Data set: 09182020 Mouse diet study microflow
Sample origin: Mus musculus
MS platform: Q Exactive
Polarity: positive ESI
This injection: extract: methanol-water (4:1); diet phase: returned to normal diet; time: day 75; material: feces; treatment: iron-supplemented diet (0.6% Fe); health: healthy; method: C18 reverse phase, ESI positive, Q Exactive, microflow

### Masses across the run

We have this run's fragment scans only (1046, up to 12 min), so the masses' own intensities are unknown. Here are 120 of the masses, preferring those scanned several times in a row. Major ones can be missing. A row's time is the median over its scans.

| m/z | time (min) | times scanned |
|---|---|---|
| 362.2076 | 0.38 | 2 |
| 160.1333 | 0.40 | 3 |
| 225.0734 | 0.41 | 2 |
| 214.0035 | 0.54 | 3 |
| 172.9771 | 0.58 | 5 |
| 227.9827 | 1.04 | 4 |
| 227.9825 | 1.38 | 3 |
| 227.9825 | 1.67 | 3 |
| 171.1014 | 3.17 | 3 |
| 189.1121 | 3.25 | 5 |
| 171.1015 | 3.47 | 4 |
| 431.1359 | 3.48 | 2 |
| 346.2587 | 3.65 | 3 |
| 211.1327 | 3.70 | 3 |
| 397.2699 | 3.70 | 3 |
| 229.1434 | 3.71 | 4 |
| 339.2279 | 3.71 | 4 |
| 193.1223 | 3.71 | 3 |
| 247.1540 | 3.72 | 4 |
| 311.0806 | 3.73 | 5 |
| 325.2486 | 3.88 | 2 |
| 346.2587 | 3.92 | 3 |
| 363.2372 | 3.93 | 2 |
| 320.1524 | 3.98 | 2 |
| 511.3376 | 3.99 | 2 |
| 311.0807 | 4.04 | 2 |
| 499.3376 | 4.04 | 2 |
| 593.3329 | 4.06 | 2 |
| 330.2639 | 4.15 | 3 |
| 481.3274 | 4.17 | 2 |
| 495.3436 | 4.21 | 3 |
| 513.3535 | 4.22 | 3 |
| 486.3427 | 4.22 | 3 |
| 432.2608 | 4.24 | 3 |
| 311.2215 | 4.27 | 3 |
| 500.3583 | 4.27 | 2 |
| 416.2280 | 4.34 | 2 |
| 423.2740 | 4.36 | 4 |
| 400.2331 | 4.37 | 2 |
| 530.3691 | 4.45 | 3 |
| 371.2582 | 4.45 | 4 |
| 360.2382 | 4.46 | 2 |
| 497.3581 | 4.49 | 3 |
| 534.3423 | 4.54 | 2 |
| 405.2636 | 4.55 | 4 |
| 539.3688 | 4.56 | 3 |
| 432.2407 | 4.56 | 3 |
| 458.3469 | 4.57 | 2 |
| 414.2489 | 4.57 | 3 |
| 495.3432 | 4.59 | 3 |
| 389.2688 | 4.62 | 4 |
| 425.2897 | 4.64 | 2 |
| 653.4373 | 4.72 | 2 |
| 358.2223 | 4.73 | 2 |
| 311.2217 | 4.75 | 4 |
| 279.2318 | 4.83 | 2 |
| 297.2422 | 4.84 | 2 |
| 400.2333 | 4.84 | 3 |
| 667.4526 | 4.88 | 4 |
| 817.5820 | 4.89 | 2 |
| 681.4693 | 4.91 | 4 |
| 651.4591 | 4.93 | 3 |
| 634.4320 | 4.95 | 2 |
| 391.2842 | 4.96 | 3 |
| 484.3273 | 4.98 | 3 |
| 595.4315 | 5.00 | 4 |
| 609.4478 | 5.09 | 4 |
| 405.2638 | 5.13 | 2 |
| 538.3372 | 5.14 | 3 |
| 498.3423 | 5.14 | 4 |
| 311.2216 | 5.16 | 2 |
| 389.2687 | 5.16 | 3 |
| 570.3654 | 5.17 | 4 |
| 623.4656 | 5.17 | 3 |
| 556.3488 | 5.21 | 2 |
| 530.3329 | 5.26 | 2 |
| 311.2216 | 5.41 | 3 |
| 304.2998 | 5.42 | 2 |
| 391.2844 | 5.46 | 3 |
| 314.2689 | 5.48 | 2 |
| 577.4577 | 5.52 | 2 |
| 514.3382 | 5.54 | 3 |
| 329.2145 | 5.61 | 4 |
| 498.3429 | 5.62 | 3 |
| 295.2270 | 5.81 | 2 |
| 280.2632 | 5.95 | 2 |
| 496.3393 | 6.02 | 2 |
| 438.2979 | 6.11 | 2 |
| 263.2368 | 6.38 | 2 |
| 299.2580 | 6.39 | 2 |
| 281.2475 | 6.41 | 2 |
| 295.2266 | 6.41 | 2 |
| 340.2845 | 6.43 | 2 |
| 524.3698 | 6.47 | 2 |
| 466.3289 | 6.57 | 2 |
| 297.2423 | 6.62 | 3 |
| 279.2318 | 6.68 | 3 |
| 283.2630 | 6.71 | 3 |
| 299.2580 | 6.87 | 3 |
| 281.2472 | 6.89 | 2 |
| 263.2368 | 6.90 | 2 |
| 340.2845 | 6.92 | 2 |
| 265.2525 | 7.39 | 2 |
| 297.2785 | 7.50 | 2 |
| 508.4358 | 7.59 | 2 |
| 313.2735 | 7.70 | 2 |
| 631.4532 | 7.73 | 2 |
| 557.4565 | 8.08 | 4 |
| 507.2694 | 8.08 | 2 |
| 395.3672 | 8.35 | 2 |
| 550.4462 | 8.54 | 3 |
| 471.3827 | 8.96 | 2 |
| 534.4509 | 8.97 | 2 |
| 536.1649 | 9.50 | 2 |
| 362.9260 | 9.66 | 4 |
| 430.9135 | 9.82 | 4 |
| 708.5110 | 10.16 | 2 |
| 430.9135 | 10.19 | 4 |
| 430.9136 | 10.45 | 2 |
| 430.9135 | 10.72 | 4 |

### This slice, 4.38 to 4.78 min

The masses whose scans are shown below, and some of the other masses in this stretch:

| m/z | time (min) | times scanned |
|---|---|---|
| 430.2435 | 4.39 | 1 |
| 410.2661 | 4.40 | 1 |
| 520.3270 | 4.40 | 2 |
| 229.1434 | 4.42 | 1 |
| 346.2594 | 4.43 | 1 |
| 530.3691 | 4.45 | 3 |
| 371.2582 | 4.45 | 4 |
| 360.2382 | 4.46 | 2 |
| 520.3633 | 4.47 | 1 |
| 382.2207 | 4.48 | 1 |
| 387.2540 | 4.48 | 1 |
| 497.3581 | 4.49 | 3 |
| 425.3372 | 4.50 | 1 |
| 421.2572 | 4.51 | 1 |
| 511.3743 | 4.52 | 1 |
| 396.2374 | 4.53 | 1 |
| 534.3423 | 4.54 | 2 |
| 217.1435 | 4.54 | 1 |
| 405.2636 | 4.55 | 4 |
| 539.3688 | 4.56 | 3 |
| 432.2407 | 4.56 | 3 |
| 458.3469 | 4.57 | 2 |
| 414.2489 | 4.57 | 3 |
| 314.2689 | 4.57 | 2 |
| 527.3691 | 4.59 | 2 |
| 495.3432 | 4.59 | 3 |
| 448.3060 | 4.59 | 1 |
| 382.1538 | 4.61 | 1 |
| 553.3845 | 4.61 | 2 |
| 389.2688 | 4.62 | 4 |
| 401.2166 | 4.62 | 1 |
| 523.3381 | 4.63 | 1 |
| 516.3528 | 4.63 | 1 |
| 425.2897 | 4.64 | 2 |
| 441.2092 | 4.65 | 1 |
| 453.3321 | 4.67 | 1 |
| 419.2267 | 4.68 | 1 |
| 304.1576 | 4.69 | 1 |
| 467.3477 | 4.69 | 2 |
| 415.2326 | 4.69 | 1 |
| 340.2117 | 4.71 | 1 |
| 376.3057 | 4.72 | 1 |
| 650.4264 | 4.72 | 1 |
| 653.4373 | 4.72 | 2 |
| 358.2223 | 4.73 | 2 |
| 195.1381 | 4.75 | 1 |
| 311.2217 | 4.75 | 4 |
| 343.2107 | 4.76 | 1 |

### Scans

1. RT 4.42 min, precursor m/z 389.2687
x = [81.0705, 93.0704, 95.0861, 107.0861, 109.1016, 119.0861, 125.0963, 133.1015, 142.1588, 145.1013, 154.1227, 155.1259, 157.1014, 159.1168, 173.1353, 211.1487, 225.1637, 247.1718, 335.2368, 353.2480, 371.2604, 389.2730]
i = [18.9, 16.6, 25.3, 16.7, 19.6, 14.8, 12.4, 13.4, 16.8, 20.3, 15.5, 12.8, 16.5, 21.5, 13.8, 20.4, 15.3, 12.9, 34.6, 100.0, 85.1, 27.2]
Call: Ion C24H37O4+, likely [M+H-2H2O]+ of C24H40O6; structure open. Likely class: Steroids and steroid derivatives.
Chance of each structure: 3-Dehydrocholic acid, CC(CCC(=O)O)C1CCC2C3C(O)CC4CC(=O)CCC4(C)C3CC(O)C12C as [M+H-H2O]+, p=14%; CC(CCC(=O)O)C1CCC2C3C(O)C(O)C4CC(O)CCC4(C)C3CC(O)C12C as [M+H-2H2O]+, p=8%; 2b-Hydroxycholate, CC(CCC(=O)O)C1CCC2C3C(O)CC4CC(O)C(O)CC4(C)C3CC(O)C12C as [M+H-2H2O]+, p=6%; CC(CCC(=O)O)C1CCC2C3C(O)CC4(O)CC(O)CCC4(C)C3CC(O)C12C as [M+H-2H2O]+, p=4%; none of these, p=68%
Peak formulas, by exact mass: 81.0705: C6H9+; 93.0704: C7H9+; 95.0861: C7H11+; 107.0861: C8H11+; 109.1016: C8H13+; 119.0861: C9H11+; 125.0963: C8H13O+; 145.1013: C11H13+; 157.1014: C12H13+; 159.1168: C12H15+; 211.1487: C16H19+; 225.1637: C17H21+; 335.2368: C24H31O+ (3 H2O lost); 353.2480: C24H33O2+ (2 H2O lost); 371.2604: C24H35O3+ (H2O lost); 389.2730: C24H37O4+ (precursor)

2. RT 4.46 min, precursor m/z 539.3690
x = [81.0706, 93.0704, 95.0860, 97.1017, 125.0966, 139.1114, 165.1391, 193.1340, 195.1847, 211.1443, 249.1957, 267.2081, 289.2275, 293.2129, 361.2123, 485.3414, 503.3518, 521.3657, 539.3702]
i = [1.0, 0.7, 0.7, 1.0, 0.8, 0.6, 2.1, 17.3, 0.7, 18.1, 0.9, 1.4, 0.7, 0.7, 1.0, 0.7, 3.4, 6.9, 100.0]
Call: Best ion formula, uncertain: C29H51N2O7+. A better scan would help confirm this.
Peak formulas, by exact mass: 81.0706: C6H9+; 93.0704: C7H9+; 97.1017: C7H13+; 125.0966: C8H13O+; 165.1391: C10H17N2+; 193.1340: C11H17N2O+; 211.1443: C11H19N2O2+; 267.2081: C15H27N2O2+; 293.2129: C18H29O3+; 539.3702: C29H51N2O7+ (precursor)

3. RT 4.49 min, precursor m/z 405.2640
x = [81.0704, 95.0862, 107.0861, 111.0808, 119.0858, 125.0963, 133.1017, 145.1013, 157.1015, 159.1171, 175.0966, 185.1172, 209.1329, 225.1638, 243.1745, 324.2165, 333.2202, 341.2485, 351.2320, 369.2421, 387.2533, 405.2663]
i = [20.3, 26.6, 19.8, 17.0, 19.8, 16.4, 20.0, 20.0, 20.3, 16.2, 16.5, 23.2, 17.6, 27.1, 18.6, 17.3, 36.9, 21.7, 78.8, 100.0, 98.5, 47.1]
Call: The ion is C24H37O5+. Likely class: Steroids and steroid derivatives.
Peak formulas, by exact mass: 81.0704: C6H9+; 95.0862: C7H11+; 107.0861: C8H11+; 111.0808: C7H11O+; 119.0858: C9H11+; 125.0963: C8H13O+; 145.1013: C11H13+; 157.1015: C12H13+; 159.1171: C12H15+; 175.0966: C8H15O4+; 185.1172: C10H17O3+; 209.1329: C16H17+; 225.1638: C17H21+; 243.1745: C17H23O+; 341.2485: C23H33O2+ (CH2O2 + H2O lost); 351.2320: C24H31O2+ (3 H2O lost); 387.2533: C24H35O4+ (H2O lost); 405.2663: C24H37O5+ (precursor)

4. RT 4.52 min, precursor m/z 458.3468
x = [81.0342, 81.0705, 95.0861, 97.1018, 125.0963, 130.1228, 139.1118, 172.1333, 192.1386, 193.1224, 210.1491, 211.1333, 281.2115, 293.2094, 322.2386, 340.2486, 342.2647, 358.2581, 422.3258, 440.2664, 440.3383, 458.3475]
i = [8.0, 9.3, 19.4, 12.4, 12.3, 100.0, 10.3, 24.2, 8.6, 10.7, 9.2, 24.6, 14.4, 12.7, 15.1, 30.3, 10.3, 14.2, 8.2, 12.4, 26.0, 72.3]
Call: Best ion formula, uncertain: C25H48NO6+. A better scan would help confirm this.
Peak formulas, by exact mass: 81.0342: C5H5O+; 81.0705: C6H9+; 95.0861: C7H11+; 97.1018: C7H13+; 125.0963: C8H13O+; 130.1228: C7H16NO+; 139.1118: C9H15O+; 172.1333: C9H18NO2+; 192.1386: C12H18NO+; 193.1224: C12H17O2+; 210.1491: C12H20NO2+; 211.1333: C12H19O3+; 281.2115: C17H29O3+; 340.2486: C19H34NO4+; 342.2647: C19H36NO4+; 440.3383: C25H46NO5+ (H2O lost); 458.3475: C25H48NO6+ (precursor)

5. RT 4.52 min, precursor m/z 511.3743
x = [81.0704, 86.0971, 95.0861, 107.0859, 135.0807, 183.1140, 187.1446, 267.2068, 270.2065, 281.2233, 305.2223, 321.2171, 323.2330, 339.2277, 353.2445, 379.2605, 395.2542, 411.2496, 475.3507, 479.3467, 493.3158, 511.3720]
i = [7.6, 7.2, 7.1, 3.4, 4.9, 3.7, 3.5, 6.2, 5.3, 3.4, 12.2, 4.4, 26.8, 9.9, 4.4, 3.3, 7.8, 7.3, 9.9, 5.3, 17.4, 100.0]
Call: Fragments with one fitting formula: 135.0807 C9H11O+, 107.0859 C8H11+, 95.0861 C7H11+, 86.0971 C5H12N+, 81.0704 C6H9+. Possible markers: 86.0971 (leucine or isoleucine immonium).

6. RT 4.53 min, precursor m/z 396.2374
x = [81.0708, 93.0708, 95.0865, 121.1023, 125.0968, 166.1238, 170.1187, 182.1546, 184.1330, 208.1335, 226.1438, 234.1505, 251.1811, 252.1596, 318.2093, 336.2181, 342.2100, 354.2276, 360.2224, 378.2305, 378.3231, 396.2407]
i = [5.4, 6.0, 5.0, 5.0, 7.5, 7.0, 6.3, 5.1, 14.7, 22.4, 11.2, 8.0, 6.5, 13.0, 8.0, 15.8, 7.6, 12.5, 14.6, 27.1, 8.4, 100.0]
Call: Mass differences fit C2H2O to 354.2276, C2H4O2 to 336.2181. Fragments with one fitting formula: 125.0968 C8H13O+.

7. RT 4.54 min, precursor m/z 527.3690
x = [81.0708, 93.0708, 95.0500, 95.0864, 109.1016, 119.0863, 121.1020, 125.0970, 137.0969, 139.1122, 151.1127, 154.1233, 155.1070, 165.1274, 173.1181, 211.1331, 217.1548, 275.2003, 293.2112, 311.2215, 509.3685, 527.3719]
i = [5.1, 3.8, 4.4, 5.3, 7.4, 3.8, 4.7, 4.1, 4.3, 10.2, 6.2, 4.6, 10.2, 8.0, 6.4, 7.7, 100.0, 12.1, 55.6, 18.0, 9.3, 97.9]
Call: Fragments with one fitting formula: 173.1181 C9H17O3+, 155.1070 C9H15O2+, 151.1127 C10H15O+, 139.1122 C9H15O+, 109.1016 C8H13+. Candidate ion formulas, none certain: C28H51N2O7+, score 0.45.

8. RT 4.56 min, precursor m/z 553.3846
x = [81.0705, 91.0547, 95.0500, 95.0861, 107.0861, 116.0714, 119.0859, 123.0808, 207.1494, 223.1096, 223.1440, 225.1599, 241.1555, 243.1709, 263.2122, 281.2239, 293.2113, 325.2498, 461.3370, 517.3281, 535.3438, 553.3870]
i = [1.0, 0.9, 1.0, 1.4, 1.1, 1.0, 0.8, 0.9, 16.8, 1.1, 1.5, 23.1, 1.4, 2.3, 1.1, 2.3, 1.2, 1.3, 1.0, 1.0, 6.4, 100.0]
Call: Candidate ion formulas, none certain: C30H53N2O7+, score 0.68. Assuming C30H53N2O7+: fragment formulas: 325.2498 C18H33N2O3+, 293.2113 C18H29O3+, 281.2239 C16H29N2O2+, 263.2122 C16H27N2O+, 243.1709 C12H23N2O3+, 241.1555 C12H21N2O3+, 225.1599 C12H21N2O2+, 223.1440 C12H19N2O2+, 207.1494 C12H19N2O+, 123.0808 C8H11O+, 116.0714 C5H10NO2+, 107.0861 C8H11+, 95.0861 C7H11+, 95.0500 C6H7O+, 81.0705 C6H9+.

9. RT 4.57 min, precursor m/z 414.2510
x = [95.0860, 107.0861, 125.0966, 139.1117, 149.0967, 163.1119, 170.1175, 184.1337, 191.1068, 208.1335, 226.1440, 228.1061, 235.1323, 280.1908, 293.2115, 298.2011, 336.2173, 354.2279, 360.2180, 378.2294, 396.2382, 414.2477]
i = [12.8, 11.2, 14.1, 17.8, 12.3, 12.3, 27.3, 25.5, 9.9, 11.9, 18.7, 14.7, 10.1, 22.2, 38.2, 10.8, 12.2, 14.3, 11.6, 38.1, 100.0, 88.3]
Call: Fragments with one fitting formula: 163.1119 C11H15O+, 149.0967 C10H13O+, 139.1117 C9H15O+, 125.0966 C8H13O+, 107.0861 C8H11+, 95.0860 C7H11+.

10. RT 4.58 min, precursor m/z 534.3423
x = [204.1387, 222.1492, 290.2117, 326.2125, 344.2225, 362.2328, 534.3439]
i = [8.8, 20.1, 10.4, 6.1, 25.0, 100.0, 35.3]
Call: Candidate ion formulas, none certain: C30H48NO7+, score 0.90. Assuming C30H48NO7+: fragments: 362.2328 C21H32NO4+, 344.2225 C21H30NO3+, 326.2125 C21H28NO2+, 290.2117 C18H28NO2+, 222.1492 C13H20NO2+, 204.1387 C13H18NO+.

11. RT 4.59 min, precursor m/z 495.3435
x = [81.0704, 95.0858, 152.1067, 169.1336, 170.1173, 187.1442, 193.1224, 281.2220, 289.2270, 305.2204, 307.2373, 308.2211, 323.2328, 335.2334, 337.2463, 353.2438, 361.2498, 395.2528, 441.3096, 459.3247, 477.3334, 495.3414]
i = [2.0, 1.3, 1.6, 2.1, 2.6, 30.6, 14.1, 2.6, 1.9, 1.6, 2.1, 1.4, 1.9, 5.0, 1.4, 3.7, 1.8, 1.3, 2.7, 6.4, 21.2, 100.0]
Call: Mass differences fit H2O to 477.3334, 2 H2O to 459.3247. Fragments with one fitting formula: 169.1336 C9H17N2O+, 81.0704 C6H9+. Candidate ion formulas, none certain: C27H47N2O6+, score 0.39.

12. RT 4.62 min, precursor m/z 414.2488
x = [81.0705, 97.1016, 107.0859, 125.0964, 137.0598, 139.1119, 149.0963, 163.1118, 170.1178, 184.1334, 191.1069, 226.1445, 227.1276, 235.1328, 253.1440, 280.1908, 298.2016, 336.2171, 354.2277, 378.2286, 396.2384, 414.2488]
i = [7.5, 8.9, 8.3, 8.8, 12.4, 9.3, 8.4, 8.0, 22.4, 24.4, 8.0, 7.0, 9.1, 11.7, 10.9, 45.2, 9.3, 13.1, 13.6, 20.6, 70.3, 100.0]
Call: Ion C21H36NO7+; neutral C21H35NO7, RDBE 5; structure open.
Peak formulas, by exact mass: 81.0705: C6H9+; 97.1016: C7H13+; 107.0859: C8H11+; 125.0964: C8H13O+; 137.0598: C8H9O2+; 139.1119: C9H15O+; 149.0963: C10H13O+; 163.1118: C11H15O+; 170.1178: C9H16NO2+; 184.1334: C10H18NO2+; 191.1069: C12H15O2+; 226.1445: C12H20NO3+; 227.1276: C12H19O4+; 235.1328: C14H19O3+; 253.1440: C14H21O4+; 280.1908: C16H26NO3+; 298.2016: C16H28NO4+; 336.2171: C19H30NO4+ (C2H6O3 lost); 354.2277: C19H32NO5+ (C2H4O2 lost); 378.2286: C21H32NO5+ (2 H2O lost); 396.2384: C21H34NO6+ (H2O lost); 414.2488: C21H36NO7+ (precursor)

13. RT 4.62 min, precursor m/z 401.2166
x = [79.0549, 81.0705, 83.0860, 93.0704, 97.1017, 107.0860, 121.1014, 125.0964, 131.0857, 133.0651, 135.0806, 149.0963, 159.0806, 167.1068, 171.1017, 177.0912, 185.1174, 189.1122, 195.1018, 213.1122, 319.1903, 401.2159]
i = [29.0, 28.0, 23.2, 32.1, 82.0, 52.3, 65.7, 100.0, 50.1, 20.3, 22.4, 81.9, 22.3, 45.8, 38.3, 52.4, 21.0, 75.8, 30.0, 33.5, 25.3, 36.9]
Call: Ion C20H33O8+, likely [M+H]+ of C20H32O8; structure open.
Peak formulas, by exact mass: 79.0549: C6H7+; 81.0705: C6H9+; 83.0860: C6H11+; 93.0704: C7H9+; 97.1017: C7H13+; 107.0860: C8H11+; 125.0964: C8H13O+; 131.0857: C10H11+; 133.0651: C9H9O+; 135.0806: C9H11O+; 149.0963: C10H13O+; 159.0806: C11H11O+; 167.1068: C10H15O2+; 171.1017: C9H15O3+; 177.0912: C11H13O2+; 185.1174: C10H17O3+; 189.1122: C9H17O4+; 195.1018: C11H15O3+; 213.1122: C11H17O4+; 319.1903: C19H27O4+; 401.2159: C20H33O8+ (precursor)

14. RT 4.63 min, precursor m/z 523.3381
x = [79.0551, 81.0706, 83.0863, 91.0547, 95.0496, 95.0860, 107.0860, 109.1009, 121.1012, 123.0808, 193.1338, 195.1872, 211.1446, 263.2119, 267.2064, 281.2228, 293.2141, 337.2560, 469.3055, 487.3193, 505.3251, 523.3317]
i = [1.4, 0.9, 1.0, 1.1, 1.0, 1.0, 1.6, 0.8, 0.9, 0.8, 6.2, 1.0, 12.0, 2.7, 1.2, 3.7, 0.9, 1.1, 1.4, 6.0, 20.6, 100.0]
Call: Mass differences fit 2 H2O to 487.3193. Fragments with one fitting formula: 107.0860 C8H11+, 95.0860 C7H11+, 91.0547 C7H7+.

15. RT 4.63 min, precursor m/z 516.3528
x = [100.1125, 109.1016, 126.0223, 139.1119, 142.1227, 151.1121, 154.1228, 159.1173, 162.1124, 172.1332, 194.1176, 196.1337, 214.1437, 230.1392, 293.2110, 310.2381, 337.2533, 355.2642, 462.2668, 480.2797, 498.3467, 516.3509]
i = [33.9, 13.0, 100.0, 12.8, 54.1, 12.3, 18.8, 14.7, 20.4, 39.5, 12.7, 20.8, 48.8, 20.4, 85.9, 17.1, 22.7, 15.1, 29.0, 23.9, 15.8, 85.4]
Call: Fragments with one fitting formula: 159.1173 C12H15+, 154.1228 C9H16NO+, 151.1121 C10H15O+, 142.1227 C8H16NO+, 139.1119 C9H15O+, 109.1016 C8H13+, 100.1125 C6H14N+.

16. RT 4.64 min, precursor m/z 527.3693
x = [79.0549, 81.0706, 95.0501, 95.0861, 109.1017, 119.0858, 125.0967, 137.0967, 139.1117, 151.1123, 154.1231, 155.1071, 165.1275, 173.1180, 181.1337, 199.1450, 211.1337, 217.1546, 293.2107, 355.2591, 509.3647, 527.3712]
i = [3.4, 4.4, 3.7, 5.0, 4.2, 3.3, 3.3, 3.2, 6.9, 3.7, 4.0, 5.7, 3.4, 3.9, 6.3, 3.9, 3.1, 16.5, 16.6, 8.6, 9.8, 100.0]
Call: Fragments with one fitting formula: 173.1180 C9H17O3+, 165.1275 C11H17O+, 155.1071 C9H15O2+, 154.1231 C9H16NO+, 151.1123 C10H15O+, 139.1117 C9H15O+, 137.0967 C9H13O+, 125.0967 C8H13O+, 119.0858 C9H11+, 109.1017 C8H13+, 95.0861 C7H11+, 81.0706 C6H9+, 79.0549 C6H7+.

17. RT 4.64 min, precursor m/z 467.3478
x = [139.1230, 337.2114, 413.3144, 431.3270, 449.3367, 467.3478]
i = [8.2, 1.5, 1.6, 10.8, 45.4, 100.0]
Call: Best ion formula, uncertain: C26H47N2O5+.

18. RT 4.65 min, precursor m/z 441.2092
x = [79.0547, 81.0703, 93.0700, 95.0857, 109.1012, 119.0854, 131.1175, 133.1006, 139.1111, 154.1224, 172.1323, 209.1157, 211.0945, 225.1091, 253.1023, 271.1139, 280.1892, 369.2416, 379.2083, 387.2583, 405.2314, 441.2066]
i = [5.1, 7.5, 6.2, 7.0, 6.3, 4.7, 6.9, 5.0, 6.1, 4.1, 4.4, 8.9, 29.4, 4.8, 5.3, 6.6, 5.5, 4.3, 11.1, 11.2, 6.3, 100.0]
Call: Fragments with one fitting formula: 119.0854 C9H11+, 109.1012 C8H13+, 95.0857 C7H11+, 93.0700 C7H9+, 81.0703 C6H9+, 79.0547 C6H7+.

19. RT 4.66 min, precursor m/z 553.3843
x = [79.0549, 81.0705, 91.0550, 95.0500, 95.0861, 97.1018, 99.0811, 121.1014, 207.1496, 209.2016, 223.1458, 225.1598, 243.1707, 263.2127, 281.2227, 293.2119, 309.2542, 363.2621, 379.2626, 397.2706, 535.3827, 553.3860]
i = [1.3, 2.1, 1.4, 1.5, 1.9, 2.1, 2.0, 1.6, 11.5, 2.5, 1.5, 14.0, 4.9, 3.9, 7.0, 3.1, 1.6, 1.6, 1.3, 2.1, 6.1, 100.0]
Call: Candidate ion formulas, none certain: C30H53N2O7+, score 0.56. Assuming C30H53N2O7+: fragment formulas: 397.2706 C21H37N2O5+, 309.2542 C18H33N2O2+, 293.2119 C18H29O3+, 281.2227 C16H29N2O2+, 263.2127 C16H27N2O+, 243.1707 C12H23N2O3+, 225.1598 C12H21N2O2+, 209.2016 C13H25N2+, 207.1496 C12H19N2O+, 99.0811 C6H11O+, 97.1018 C7H13+, 95.0861 C7H11+, 95.0500 C6H7O+, 91.0550 C7H7+, 81.0705 C6H9+, 79.0549 C6H7+.

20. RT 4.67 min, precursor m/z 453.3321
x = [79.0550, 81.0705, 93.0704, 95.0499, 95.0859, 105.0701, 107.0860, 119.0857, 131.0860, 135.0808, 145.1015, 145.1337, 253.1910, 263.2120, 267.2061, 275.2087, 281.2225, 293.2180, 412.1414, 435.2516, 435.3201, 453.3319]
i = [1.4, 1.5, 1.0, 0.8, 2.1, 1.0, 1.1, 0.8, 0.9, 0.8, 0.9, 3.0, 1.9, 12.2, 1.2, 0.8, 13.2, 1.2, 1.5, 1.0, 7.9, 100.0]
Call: Fragments with one fitting formula: 145.1337 C7H17N2O+, 145.1015 C11H13+, 135.0808 C9H11O+, 131.0860 C10H11+, 119.0857 C9H11+, 107.0860 C8H11+, 105.0701 C8H9+, 95.0859 C7H11+, 95.0499 C6H7O+, 93.0704 C7H9+, 81.0705 C6H9+.

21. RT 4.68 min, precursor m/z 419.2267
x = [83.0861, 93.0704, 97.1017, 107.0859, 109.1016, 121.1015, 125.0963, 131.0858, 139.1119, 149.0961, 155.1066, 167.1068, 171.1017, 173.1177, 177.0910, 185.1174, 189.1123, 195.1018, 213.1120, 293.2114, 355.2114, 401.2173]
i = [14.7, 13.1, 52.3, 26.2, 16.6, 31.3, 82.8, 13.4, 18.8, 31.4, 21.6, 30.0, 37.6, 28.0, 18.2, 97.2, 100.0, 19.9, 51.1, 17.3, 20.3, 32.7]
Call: Best ion formula, uncertain: C20H35O9+. Another ion of the same compound would help confirm this.
Peak formulas, by exact mass: 83.0861: C6H11+; 93.0704: C7H9+; 97.1017: C7H13+; 107.0859: C8H11+; 109.1016: C8H13+; 125.0963: C8H13O+; 131.0858: C10H11+; 139.1119: C9H15O+; 149.0961: C10H13O+; 155.1066: C9H15O2+; 167.1068: C10H15O2+; 171.1017: C9H15O3+; 173.1177: C9H17O3+; 177.0910: C11H13O2+; 185.1174: C10H17O3+; 189.1123: C9H17O4+; 195.1018: C11H15O3+; 213.1120: C11H17O4+; 293.2114: C18H29O3+; 355.2114: C19H31O6+ (CH2O2 + H2O lost); 401.2173: C20H33O8+ (H2O lost)

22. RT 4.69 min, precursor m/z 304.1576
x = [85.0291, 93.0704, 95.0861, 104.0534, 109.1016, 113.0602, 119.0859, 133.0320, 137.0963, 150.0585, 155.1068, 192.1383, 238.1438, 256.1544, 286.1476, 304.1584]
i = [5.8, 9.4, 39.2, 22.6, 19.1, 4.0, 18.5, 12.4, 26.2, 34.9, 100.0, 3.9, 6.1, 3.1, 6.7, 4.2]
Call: Ion C14H26NO4S+, likely [M+H]+ of C14H25NO4S; structure open. Likely class: Carboxylic acids and derivatives.
Chance of each structure for C14H25NO4S [M+H]+: CCCCCC(=O)CCC(=O)NC(CCSC)C(=O)O (in silico), p=11%; CSCCC(NC(=O)CCC(=O)CCC(C)C)C(=O)O (in silico), p=6%; none of these, p=83%
Peak formulas, by exact mass: 85.0291: C4H5O2+; 93.0704: C7H9+; 95.0861: C7H11+; 104.0534: C4H10NS+; 109.1016: C8H13+; 113.0602: C6H9O2+; 119.0859: C9H11+; 133.0320: C5H9O2S+; 137.0963: C9H13O+; 150.0585: C5H12NO2S+; 155.1068: C9H15O2+; 238.1438: C13H20NO3+; 286.1476: C14H24NO3S+ (H2O lost); 304.1584: C14H26NO4S+ (precursor)

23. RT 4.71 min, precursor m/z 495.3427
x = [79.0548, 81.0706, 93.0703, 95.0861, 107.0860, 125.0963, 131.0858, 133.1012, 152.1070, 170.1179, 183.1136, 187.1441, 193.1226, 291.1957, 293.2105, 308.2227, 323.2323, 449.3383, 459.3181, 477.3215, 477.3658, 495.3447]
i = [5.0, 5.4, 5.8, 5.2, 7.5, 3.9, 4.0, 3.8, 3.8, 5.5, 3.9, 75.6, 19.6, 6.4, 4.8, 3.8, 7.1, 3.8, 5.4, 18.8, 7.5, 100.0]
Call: Candidate ion formulas, none certain: C27H47N2O6+, score 0.87. Top candidate: [M+H]+ of C27H46N2O6. Assuming C27H47N2O6+: fragment formulas: 449.3383 C26H45N2O4+, 308.2227 C18H30NO3+, 291.1957 C18H27O3+, 193.1226 C12H17O2+, 187.1441 C9H19N2O2+, 183.1136 C9H15N2O2+, 170.1179 C9H16NO2+, 152.1070 C9H14NO+, 131.0858 C10H11+, 125.0963 C8H13O+, 107.0860 C8H11+, 95.0861 C7H11+, 93.0703 C7H9+, 81.0706 C6H9+, 79.0548 C6H7+.

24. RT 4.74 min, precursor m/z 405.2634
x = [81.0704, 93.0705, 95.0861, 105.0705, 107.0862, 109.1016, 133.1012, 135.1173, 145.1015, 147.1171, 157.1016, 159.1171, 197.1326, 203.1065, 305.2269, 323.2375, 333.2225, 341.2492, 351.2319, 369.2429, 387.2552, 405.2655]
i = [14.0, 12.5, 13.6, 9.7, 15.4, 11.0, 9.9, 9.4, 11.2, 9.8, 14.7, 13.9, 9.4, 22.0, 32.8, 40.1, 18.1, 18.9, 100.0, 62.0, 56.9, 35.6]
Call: Tentative: 3a-7,12-diketo-cholanic-acid (C24H36O5, [M+H]+), CC(CCC(=O)O)C1CCC2C3C(=O)CC4CC(O)CCC4(C)C3CC(=O)C12C, or a close isomer. Class: Lipids and lipid-like molecules / Steroids and steroid derivatives.
Peak formulas, by exact mass: 93.0705: C7H9+; 95.0861: C7H11+; 105.0705: C8H9+; 107.0862: C8H11+; 109.1016: C8H13+; 145.1015: C11H13+; 147.1171: C11H15+; 157.1016: C12H13+; 159.1171: C12H15+; 197.1326: C15H17+; 305.2269: C23H29+; 323.2375: C23H31O+; 333.2225: C24H29O+; 341.2492: C23H33O2+ (CH2O2 + H2O lost); 351.2319: C24H31O2+ (3 H2O lost); 369.2429: C24H33O3+ (2 H2O lost); 387.2552: C24H35O4+ (H2O lost); 405.2655: C24H37O5+ (precursor)

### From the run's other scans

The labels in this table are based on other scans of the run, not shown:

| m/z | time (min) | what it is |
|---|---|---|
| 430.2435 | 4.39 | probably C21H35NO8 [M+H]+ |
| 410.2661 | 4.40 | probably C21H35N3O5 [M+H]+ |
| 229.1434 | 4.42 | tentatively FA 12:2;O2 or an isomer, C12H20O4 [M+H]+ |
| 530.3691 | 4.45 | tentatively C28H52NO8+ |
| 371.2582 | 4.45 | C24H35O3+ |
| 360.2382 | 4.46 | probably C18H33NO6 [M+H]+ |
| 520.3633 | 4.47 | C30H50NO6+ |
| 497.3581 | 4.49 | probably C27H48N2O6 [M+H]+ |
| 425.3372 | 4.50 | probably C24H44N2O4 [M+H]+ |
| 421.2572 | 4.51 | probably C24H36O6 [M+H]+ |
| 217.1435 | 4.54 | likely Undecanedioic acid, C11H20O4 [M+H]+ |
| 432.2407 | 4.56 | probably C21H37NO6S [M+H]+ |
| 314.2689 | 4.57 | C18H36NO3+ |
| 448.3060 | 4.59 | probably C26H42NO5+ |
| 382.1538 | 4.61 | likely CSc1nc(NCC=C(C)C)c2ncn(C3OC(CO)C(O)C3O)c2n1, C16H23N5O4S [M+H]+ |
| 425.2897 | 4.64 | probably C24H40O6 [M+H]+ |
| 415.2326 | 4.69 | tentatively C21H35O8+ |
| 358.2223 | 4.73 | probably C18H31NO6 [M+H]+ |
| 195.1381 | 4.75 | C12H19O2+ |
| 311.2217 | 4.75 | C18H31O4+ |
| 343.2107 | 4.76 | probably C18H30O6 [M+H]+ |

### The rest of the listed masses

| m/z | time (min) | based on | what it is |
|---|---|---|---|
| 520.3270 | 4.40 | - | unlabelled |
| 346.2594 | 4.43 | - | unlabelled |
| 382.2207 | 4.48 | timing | probably [M+Na]+ of the molecule that gives 360.2382 (C18H33NO6) |
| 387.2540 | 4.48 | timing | probably [M+H-H2O]+ of the molecule that gives 405.2636 (tentatively 3a-7,12-diketo-cholanic-acid or an isomer) |
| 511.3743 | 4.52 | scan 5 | unlabelled |
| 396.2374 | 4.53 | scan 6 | unlabelled |
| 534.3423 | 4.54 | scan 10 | unlabelled |
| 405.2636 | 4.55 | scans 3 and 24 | tentatively 3a-7,12-diketo-cholanic-acid or an isomer, C24H36O5 [M+H]+ |
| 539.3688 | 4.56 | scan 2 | tentatively C29H51N2O7+ |
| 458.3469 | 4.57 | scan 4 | tentatively C25H48NO6+ |
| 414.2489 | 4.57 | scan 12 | C21H36NO7+ |
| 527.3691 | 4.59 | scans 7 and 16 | unlabelled |
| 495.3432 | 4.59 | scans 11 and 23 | unlabelled |
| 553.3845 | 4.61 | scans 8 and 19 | unlabelled |
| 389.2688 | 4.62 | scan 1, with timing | probably [M+H-2H2O]+ of the molecule that gives 425.2897 (C24H40O6) |
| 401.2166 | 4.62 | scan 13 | probably C20H32O8 [M+H]+ |
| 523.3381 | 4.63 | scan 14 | unlabelled |
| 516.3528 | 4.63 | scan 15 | unlabelled |
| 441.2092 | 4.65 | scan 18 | unlabelled |
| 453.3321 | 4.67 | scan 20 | unlabelled |
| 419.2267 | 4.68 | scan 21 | tentatively C20H35O9+ |
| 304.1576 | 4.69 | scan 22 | probably C14H25NO4S [M+H]+ |
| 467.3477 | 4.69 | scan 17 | tentatively C26H47N2O5+ |
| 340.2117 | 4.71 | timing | probably [M+H-H2O]+ of the molecule that gives 358.2223 (C18H31NO6) |
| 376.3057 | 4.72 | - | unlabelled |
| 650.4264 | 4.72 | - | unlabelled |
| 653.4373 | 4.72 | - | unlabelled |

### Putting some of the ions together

- At 4.46 min, 2 masses probably come from one molecule, C18H33NO6: 360.2382 [M+H]+ and 382.2207 [M+Na]+.
- At 4.55 min, 2 masses probably come from one molecule, tentatively 3a-7,12-diketo-cholanic-acid or an isomer (C24H36O5): 405.2636 [M+H]+ and 387.2540 [M+H-H2O]+.
- At 4.64 min, 2 masses probably come from one molecule, C24H40O6: 425.2897 [M+H]+ and 389.2688 [M+H-2H2O]+.
- At 4.73 min, 2 masses probably come from one molecule, C18H31NO6: 358.2223 [M+H]+ and 340.2117 [M+H-H2O]+.